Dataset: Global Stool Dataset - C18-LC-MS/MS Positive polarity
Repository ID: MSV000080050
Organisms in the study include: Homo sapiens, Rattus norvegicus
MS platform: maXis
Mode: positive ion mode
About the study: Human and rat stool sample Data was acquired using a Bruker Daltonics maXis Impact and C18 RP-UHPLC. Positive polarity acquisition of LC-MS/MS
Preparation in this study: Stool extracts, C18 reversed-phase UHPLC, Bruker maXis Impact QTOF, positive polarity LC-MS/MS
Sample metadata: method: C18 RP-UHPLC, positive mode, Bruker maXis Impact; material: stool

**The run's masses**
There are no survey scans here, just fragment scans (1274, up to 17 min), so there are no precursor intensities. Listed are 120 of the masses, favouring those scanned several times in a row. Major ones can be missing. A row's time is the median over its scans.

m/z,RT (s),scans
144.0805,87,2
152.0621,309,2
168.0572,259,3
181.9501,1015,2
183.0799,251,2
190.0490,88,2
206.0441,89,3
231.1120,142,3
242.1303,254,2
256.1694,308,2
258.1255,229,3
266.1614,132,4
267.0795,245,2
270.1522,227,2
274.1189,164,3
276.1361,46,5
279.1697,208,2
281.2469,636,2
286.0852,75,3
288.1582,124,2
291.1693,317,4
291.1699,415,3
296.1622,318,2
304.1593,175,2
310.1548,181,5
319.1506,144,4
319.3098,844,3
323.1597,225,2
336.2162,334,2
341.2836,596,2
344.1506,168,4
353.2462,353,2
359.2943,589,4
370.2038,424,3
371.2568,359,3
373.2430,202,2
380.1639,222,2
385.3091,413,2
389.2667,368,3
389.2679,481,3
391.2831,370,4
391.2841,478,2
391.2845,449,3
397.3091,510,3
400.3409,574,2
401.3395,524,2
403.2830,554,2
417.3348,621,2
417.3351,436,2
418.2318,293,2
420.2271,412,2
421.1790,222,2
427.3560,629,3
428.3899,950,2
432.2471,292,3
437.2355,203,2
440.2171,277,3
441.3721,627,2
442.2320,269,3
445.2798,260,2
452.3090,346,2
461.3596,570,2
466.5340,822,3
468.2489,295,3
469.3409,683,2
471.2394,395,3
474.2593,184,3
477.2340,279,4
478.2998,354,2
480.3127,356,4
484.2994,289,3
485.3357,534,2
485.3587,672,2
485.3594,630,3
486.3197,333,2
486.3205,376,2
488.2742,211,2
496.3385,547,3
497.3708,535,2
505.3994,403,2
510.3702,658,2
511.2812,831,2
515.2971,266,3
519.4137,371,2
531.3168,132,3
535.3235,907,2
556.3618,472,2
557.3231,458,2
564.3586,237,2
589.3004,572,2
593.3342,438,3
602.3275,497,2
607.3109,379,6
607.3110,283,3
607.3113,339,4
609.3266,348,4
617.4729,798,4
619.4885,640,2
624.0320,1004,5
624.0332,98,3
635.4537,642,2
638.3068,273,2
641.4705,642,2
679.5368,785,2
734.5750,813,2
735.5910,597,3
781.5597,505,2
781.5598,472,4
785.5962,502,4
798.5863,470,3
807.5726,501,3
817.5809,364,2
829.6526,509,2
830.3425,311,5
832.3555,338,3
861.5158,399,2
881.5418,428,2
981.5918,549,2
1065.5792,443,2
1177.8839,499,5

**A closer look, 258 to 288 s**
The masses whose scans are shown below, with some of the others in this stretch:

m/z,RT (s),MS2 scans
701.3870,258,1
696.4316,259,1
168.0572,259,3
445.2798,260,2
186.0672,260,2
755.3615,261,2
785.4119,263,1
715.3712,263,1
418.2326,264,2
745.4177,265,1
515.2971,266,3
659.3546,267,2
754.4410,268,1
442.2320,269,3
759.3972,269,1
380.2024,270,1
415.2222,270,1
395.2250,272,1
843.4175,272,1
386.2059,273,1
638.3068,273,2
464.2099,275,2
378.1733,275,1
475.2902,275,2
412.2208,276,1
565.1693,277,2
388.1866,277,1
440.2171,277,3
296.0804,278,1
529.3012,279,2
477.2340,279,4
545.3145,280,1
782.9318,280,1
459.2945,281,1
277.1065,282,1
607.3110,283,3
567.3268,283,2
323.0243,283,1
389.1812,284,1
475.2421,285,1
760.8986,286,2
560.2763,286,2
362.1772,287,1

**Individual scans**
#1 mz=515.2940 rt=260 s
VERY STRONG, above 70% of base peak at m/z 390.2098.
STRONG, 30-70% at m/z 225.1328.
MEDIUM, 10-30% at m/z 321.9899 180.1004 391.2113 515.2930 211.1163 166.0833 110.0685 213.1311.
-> Not annotated.

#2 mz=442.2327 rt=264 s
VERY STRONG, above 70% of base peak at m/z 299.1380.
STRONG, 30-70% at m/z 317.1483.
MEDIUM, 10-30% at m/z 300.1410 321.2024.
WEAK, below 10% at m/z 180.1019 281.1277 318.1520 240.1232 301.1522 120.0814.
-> The ion is C24H32N3O5+.
Peak assignments:
  321.2024 C17H27N3O3+•
  317.1483 C17H21N2O4+ (loss of C7H11NO)
  301.1522 C17H21N2O3+ (loss of C7H11NO2)
  299.1380 C17H19N2O3+ (loss of C7H13NO2)
  281.1277 C17H17N2O2+ (loss of C7H15NO3)
  240.1232 C12H18NO4+
  180.1019 C10H14NO2+

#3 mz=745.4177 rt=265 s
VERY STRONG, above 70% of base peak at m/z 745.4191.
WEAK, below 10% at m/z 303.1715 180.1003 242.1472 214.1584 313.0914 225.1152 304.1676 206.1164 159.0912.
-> Best ion formula, uncertain: C32H66NaO17+. Another ion of the same compound would help confirm this.

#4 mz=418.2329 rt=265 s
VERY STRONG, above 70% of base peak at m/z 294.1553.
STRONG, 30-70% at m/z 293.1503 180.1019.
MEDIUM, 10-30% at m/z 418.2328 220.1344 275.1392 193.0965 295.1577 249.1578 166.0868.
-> Unknown.

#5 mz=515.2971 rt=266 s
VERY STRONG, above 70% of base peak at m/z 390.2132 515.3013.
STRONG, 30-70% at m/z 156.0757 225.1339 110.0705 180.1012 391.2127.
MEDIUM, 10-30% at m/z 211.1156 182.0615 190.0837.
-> By mass alone: 156.0757 C6H10N3O2+, 110.0705 C5H8N3+.

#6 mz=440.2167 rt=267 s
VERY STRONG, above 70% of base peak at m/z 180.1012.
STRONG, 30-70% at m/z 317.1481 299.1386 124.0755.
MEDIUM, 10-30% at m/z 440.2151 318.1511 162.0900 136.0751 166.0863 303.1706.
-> Best ion formula, uncertain: C24H30N3O5+.
Peak assignments:
  440.2151 C24H30N3O5+ precursor
  317.1481 C17H21N2O4+ (loss of C7H9NO)
  303.1706 C17H23N2O3+ (loss of C7H7NO2)
  299.1386 C17H19N2O3+ (loss of C7H11NO2)
  180.1012 C10H14NO2+
  166.0863 C9H12NO2+
  162.0900 C10H12NO+
  136.0751 C8H10NO+
  124.0755 C7H10NO+

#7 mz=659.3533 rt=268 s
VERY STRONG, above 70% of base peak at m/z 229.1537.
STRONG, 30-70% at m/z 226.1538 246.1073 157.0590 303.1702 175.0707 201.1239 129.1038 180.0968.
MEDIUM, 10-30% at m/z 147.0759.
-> By mass alone: 147.0759 C5H11N2O3+.

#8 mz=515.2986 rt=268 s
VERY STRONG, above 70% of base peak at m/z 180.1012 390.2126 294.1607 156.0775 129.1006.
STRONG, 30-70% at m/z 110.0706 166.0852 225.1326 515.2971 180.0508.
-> By mass alone: 110.0706 C5H8N3+.

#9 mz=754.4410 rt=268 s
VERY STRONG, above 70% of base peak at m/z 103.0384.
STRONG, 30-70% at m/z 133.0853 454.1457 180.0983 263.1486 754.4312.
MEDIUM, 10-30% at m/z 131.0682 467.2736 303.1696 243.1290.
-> By mass alone: 103.0384 C4H7O3+.

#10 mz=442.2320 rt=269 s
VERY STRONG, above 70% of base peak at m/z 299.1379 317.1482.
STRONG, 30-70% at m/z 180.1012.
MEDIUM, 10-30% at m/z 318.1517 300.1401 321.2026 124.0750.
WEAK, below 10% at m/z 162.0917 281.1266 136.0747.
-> The ion is C24H32N3O5+.
Peak assignments:
  317.1482 C17H21N2O4+ (loss of C7H11NO)
  299.1379 C17H19N2O3+ (loss of C7H13NO2)
  281.1266 C17H17N2O2+ (loss of C7H15NO3)
  180.1012 C10H14NO2+
  162.0917 C10H12NO+
  136.0747 C8H10NO+
  124.0750 C7H10NO+

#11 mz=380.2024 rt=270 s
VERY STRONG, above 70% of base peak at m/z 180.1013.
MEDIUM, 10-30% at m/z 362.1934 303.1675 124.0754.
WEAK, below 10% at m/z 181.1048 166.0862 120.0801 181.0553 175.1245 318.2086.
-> By mass alone: 120.0801 C8H10N+. Candidate ion formulas, none certain: C17H35NO4PS+, score 0.08.

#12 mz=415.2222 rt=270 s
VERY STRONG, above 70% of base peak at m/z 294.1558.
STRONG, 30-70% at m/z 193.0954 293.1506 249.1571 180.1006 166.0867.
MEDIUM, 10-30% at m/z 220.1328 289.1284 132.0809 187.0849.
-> By mass alone: 132.0809 C9H10N+. Candidate ion formulas, none certain: C23H31N2O5+, score 0.44.

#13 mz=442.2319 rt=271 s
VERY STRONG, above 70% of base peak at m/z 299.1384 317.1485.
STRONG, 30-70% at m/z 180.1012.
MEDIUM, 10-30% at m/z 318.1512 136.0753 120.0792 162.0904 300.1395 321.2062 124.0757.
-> The ion is C24H32N3O5+.
Peak assignments:
  321.2062 C19H29O4+ (loss of C5H3N3O)
  317.1485 C17H21N2O4+ (loss of C7H11NO)
  299.1384 C17H19N2O3+ (loss of C7H13NO2)
  180.1012 C10H14NO2+
  162.0904 C10H12NO+
  136.0753 C8H10NO+
  124.0757 C7H10NO+

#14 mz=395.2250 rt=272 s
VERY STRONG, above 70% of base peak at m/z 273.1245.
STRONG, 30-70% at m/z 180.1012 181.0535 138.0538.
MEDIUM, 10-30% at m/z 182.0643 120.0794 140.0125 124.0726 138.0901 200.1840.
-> No annotation.

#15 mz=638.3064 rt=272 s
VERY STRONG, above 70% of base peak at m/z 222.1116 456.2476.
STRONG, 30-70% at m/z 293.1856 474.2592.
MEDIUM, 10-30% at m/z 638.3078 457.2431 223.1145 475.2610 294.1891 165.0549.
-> Likely formula C34H43N3O9 ([M+H]+, ion C34H44N3O9+). Likely class: Phenols.
Chance of each structure for C34H43N3O9 [M+H]+:
  O=C(CCc1ccc(O)c(O)c1)NCCCCN(CCCNC(=O)CCc1ccc(O)c(O)c1)C(=O)CCc1ccc(O)c(O)c1: 55%
  O=C(CCc1ccc(O)c(O)c1)NCCCNCCCCN(C(=O)CCc1ccc(O)c(O)c1)C(=O)CCc1ccc(O)c(O)c1 (in silico): 3%
  none of these: 42%
Peak assignments:
  638.3078 C34H44N3O9+ precursor
  457.2431 C23H37O9+ (loss of C11H7N3)
  456.2476 C25H34N3O5+ (loss of C9H10O4)
  293.1856 C16H25N2O3+
  222.1116 C12H16NO3+
  165.0549 C9H9O3+

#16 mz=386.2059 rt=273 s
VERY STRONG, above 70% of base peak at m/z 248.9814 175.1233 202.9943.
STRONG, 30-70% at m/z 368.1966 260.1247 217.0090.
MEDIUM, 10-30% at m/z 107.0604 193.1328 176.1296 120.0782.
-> Best ion formula, uncertain: C21H28N3O4+.

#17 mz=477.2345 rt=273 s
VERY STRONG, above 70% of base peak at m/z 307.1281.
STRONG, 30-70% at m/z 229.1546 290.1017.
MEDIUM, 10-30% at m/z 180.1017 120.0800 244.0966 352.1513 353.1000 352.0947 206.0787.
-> By mass alone: 120.0800 C8H10N+.

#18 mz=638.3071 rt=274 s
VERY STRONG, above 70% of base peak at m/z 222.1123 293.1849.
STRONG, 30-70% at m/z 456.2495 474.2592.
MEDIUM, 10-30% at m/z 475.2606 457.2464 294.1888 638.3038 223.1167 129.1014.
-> Tentatively O=C(CCc1ccc(O)c(O)c1)NCCCCN(CCCNC(=O)CCc1ccc(O)c(O)c1)C(=O)CCc1ccc(O)c(O)c1 (C34H43N3O9, [M+H]+). Likely class: Phenols.
Chance of each structure for C34H43N3O9 [M+H]+:
  O=C(CCc1ccc(O)c(O)c1)NCCCCN(CCCNC(=O)CCc1ccc(O)c(O)c1)C(=O)CCc1ccc(O)c(O)c1: 55%
  none of these: 45%
Peak assignments:
  638.3038 C34H44N3O9+ precursor
  457.2464 C29H33N2O3+ (loss of C5H11NO6)
  293.1849 C16H25N2O3+
  222.1123 C12H16NO3+
  129.1014 C6H13N2O+

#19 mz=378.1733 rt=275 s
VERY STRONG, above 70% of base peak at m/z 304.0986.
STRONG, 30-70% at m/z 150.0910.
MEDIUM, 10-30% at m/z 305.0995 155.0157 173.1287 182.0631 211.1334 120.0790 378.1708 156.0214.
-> Likely formula C20H27NO4S ([M+H]+, ion C20H28NO4S+). A better scan would help confirm this.
Peak assignments:
  378.1708 C20H28NO4S+ precursor
  304.0986 C16H18NO3S+ (loss of C4H10O)
  211.1334 C12H19O3+ (loss of C8H9NOS)
  182.0631 C9H12NOS+ (loss of C11H16O3)
  155.0157 C7H7O2S+
  150.0910 C9H12NO+

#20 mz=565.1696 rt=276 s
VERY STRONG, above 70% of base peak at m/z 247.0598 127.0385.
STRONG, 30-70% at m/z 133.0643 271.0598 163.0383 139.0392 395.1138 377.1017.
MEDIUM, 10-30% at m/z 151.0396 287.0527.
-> Likely formula C30H28O11 ([M+H]+, ion C30H29O11+).
Peak assignments:
  377.1017 C22H17O6+ (loss of C8H12O5)
  287.0527 C15H11O6+
  271.0598 C15H11O5+
  247.0598 C13H11O5+
  163.0383 C9H7O3+
  139.0392 C7H7O3+
  133.0643 C9H9O+
  127.0385 C6H7O3+

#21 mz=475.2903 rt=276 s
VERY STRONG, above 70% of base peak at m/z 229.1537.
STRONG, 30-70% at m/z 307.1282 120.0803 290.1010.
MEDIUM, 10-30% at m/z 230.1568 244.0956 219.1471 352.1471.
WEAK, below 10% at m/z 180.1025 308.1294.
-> Likely formula C25H38N4O5 ([M+H]+, ion C25H39N4O5+).
Peak assignments:
  307.1282 C15H19N2O5+ (loss of C10H20N2)
  290.1010 C15H16NO5+ (loss of C10H23N3)
  244.0956 C14H14NO3+
  229.1537 C11H21N2O3+
  219.1471 C13H19N2O+
  120.0803 C8H10N+

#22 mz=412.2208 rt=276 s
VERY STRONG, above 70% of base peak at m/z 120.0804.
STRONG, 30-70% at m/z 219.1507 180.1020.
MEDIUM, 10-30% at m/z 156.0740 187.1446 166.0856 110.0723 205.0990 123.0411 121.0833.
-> Best ion formula, uncertain: C23H30N3O4+. A better scan would help confirm this.
Chance of each structure for C23H29N3O4 [M+H]+:
  Val-Phe-Phe, CC(C)C(N)C(=O)NC(Cc1ccccc1)C(=O)NC(Cc1ccccc1)C(=O)O: 20%
  Phe-Val-Phe, CC(C)C(NC(=O)C(N)Cc1ccccc1)C(=O)NC(Cc1ccccc1)C(=O)O: 6%
  Phe-Phe-Val, CC(C)C(NC(=O)C(Cc1ccccc1)NC(=O)C(N)Cc1ccccc1)C(=O)O: 5%
  none of these: 69%
Peak assignments:
  205.0990 C16H13+
  180.1020 C10H14NO2+
  166.0856 C9H12NO2+
  120.0804 C8H10N+

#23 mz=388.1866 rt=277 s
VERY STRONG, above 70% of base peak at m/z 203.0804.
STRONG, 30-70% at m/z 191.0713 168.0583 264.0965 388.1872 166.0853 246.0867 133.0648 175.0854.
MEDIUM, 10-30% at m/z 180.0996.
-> Best ion formula, uncertain: C20H26N3O5+. A better scan would help confirm this.
Peak assignments:
  388.1872 C20H26N3O5+ precursor
  264.0965 C12H14N3O4+ (loss of C8H12O)
  246.0867 C12H12N3O3+ (loss of C8H14O2)
  203.0804 C11H11N2O2+ (loss of C9H15NO3)
  191.0713 C14H9N+•
  175.0854 C10H11N2O+
  166.0853 C9H12NO2+
  133.0648 C9H9O+

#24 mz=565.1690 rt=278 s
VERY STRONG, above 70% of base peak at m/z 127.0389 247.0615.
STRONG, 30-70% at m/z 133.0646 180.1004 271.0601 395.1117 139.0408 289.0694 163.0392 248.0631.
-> Best ion formula, uncertain: C30H29O11+. A better scan would help confirm this.

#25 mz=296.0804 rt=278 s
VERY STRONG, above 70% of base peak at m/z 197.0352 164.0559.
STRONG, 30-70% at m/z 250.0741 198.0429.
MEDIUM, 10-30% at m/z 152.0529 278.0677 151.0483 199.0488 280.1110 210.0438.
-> Losses from the precursor: CH2O2 to 250.0741.

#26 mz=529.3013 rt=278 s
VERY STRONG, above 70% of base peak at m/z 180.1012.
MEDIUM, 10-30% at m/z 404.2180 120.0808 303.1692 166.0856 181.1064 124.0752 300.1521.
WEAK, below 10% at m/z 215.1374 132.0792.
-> By mass alone: 120.0808 C8H10N+.

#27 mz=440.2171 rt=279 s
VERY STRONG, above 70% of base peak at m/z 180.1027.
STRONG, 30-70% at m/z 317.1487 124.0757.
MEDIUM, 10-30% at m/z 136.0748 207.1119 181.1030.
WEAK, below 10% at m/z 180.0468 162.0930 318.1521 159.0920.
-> By mass alone: 124.0757 C7H10NO+.

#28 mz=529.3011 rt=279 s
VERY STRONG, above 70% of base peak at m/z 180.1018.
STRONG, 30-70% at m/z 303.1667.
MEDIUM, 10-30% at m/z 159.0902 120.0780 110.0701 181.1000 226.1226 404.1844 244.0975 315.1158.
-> By mass alone: 110.0701 C5H8N3+.

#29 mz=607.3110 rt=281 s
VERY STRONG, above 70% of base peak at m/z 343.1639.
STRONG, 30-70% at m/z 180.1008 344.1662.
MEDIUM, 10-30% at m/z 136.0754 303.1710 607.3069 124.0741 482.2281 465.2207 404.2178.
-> Best ion formula, uncertain: C33H43N4O7+.
Peak assignments:
  607.3069 C33H43N4O7+ precursor
  343.1639 C19H23N2O4+
  180.1008 C10H14NO2+
  136.0754 C8H10NO+
  124.0741 C5H8N4+•

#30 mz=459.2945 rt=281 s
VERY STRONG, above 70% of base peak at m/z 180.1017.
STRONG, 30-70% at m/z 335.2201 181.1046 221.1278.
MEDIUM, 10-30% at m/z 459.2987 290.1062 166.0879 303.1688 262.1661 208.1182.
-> Unassigned.

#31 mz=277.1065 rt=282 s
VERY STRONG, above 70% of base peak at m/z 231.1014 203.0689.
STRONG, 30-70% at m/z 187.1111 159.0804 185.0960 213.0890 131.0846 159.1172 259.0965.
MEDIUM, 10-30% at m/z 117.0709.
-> Likely formula C15H16O5 ([M+H]+, ion C15H17O5+).
Peak assignments:
  259.0965 C15H15O4+ (loss of H2O)
  231.1014 C14H15O3+ (loss of CH2O2)
  213.0890 C14H13O2+ (loss of CH2O2 + H2O)
  203.0689 C12H11O3+ (loss of C3H6O2)
  187.1111 C13H15O+ (loss of C2H2O4)
  185.0960 C13H13O+ (loss of C2H4O4)
  159.1172 C12H15+ (loss of C3H2O5)
  159.0804 C11H11O+ (loss of C4H6O4)
  131.0846 C10H11+ (loss of C5H6O5)

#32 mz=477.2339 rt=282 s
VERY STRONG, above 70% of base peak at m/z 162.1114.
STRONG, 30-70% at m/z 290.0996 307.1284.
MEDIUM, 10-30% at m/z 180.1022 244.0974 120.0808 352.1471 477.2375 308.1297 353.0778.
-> By mass alone: 120.0808 C8H10N+.

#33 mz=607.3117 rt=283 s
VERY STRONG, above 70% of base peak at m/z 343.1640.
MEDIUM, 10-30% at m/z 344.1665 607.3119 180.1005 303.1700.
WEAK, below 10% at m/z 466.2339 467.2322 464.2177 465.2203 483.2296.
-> Best ion formula, uncertain: C33H43N4O7+. Likely class: Tetrapyrroles and derivatives.
Peak assignments:
  607.3119 C33H43N4O7+ precursor
  467.2322 C30H31N2O3+
  343.1640 C19H23N2O4+
  303.1700 C17H23N2O3+
  180.1005 C10H14NO2+

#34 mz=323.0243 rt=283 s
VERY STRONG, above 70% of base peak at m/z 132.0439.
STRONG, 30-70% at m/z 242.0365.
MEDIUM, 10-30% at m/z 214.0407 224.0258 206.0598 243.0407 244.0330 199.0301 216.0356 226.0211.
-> [M+H]+ of C14H11ClN2O3S; a weak lead is NS(=O)(=O)c1cc(C2NC(=O)c3ccccc32)ccc1Cl or something close to it. Likely class: Isoindoles and derivatives.
Chance of each structure for C14H11ClN2O3S [M+H]+:
  NS(=O)(=O)c1cc(C2NC(=O)c3ccccc32)ccc1Cl: 40%
  none of these: 60%
Peak assignments:
  242.0365 C14H9ClNO+ (loss of H3NO2S)
  226.0211 C11H11ClOS+•
  224.0258 C14H7ClN+
  216.0356 C11H8N2OS+•
  214.0407 C13H9ClN+ (loss of CH3NO3S)
  206.0598 C14H8NO+
  199.0301 C13H8Cl+ (loss of CH4N2O3S)
  132.0439 C8H6NO+ (loss of C6H6ClNO2S)

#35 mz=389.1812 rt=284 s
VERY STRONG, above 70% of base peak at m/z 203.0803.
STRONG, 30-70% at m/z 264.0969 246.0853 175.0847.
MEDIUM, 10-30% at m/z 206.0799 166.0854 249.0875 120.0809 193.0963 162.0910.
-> Best ion formula, uncertain: C19H25N4O5+.
Peak assignments:
  264.0969 C12H14N3O4+ (loss of C7H11NO)
  249.0875 C12H13N2O4+ (loss of C7H12N2O)
  246.0853 C12H12N3O3+ (loss of C7H13NO2)
  206.0799 C11H12NO3+ (loss of C8H13N3O2)
  203.0803 C11H11N2O2+ (loss of C8H14N2O3)
  193.0963 C10H13N2O2+ (loss of C9H12N2O3)
  166.0854 C9H12NO2+
  162.0910 C10H12NO+
  120.0809 C8H10N+

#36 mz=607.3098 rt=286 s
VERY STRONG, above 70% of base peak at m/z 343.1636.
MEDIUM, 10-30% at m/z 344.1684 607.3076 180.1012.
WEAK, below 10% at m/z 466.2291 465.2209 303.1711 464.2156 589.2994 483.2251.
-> Likely formula C33H42N4O7 ([M+H]+, ion C33H43N4O7+). Likely class: Tetrapyrroles and derivatives.
Peak assignments:
  607.3076 C33H43N4O7+ precursor
  589.2994 C33H41N4O6+ (loss of H2O)
  483.2251 C30H31N2O4+
  466.2291 C26H32N3O5+ (loss of C7H11NO2)
  464.2156 C26H30N3O5+ (loss of C7H13NO2)
  343.1636 C19H23N2O4+
  180.1012 C10H14NO2+

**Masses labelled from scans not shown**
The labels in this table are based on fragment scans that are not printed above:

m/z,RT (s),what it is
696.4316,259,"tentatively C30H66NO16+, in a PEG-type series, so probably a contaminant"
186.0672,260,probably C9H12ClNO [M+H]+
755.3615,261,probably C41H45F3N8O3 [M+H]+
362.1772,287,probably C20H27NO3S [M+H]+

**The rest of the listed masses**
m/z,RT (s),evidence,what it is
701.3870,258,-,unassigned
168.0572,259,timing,probably [M+H-H2O]+ of the molecule that gives 186.0672 (C9H12ClNO)
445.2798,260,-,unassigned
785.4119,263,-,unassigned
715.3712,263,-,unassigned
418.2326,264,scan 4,unassigned
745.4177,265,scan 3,tentatively C32H66NaO17+
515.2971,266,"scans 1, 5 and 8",unassigned
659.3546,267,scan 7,unassigned
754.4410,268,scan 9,unassigned
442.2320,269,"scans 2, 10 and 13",C24H32N3O5+
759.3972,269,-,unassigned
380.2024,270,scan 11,unassigned
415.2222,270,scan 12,unassigned
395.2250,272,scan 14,unassigned
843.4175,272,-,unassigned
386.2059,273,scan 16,tentatively C21H28N3O4+
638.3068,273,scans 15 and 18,"tentatively O=C(CCc1ccc(O)c(O)c1)NCCCCN(CCCNC(=O)CCc1ccc(O)c(O)c1)C(=O)CCc1ccc(O)c(O)c1, C34H43N3O9 [M+H]+"
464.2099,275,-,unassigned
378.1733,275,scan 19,probably C20H27NO4S [M+H]+
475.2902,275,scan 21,probably C25H38N4O5 [M+H]+
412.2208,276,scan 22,tentatively C23H30N3O4+
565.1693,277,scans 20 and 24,probably C30H28O11 [M+H]+
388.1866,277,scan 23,tentatively C20H26N3O5+
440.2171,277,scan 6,tentatively C24H30N3O5+
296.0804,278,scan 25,unassigned
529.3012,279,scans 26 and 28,unassigned
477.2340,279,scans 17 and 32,unassigned
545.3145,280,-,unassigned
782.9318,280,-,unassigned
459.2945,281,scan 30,unassigned
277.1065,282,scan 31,probably C15H16O5 [M+H]+
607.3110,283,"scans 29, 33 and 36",probably C33H42N4O7 [M+H]+
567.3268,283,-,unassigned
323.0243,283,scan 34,"tentatively NS(=O)(=O)c1cc(C2NC(=O)c3ccccc32)ccc1Cl or an isomer, C14H11ClN2O3S [M+H]+"
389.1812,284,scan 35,tentatively C19H25N4O5+
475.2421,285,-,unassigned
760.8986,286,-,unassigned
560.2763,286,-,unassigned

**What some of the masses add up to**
- At 260 s, 2 masses probably come from one molecule, C9H12ClNO: 186.0672 [M+H]+ and 168.0572 [M+H-H2O]+.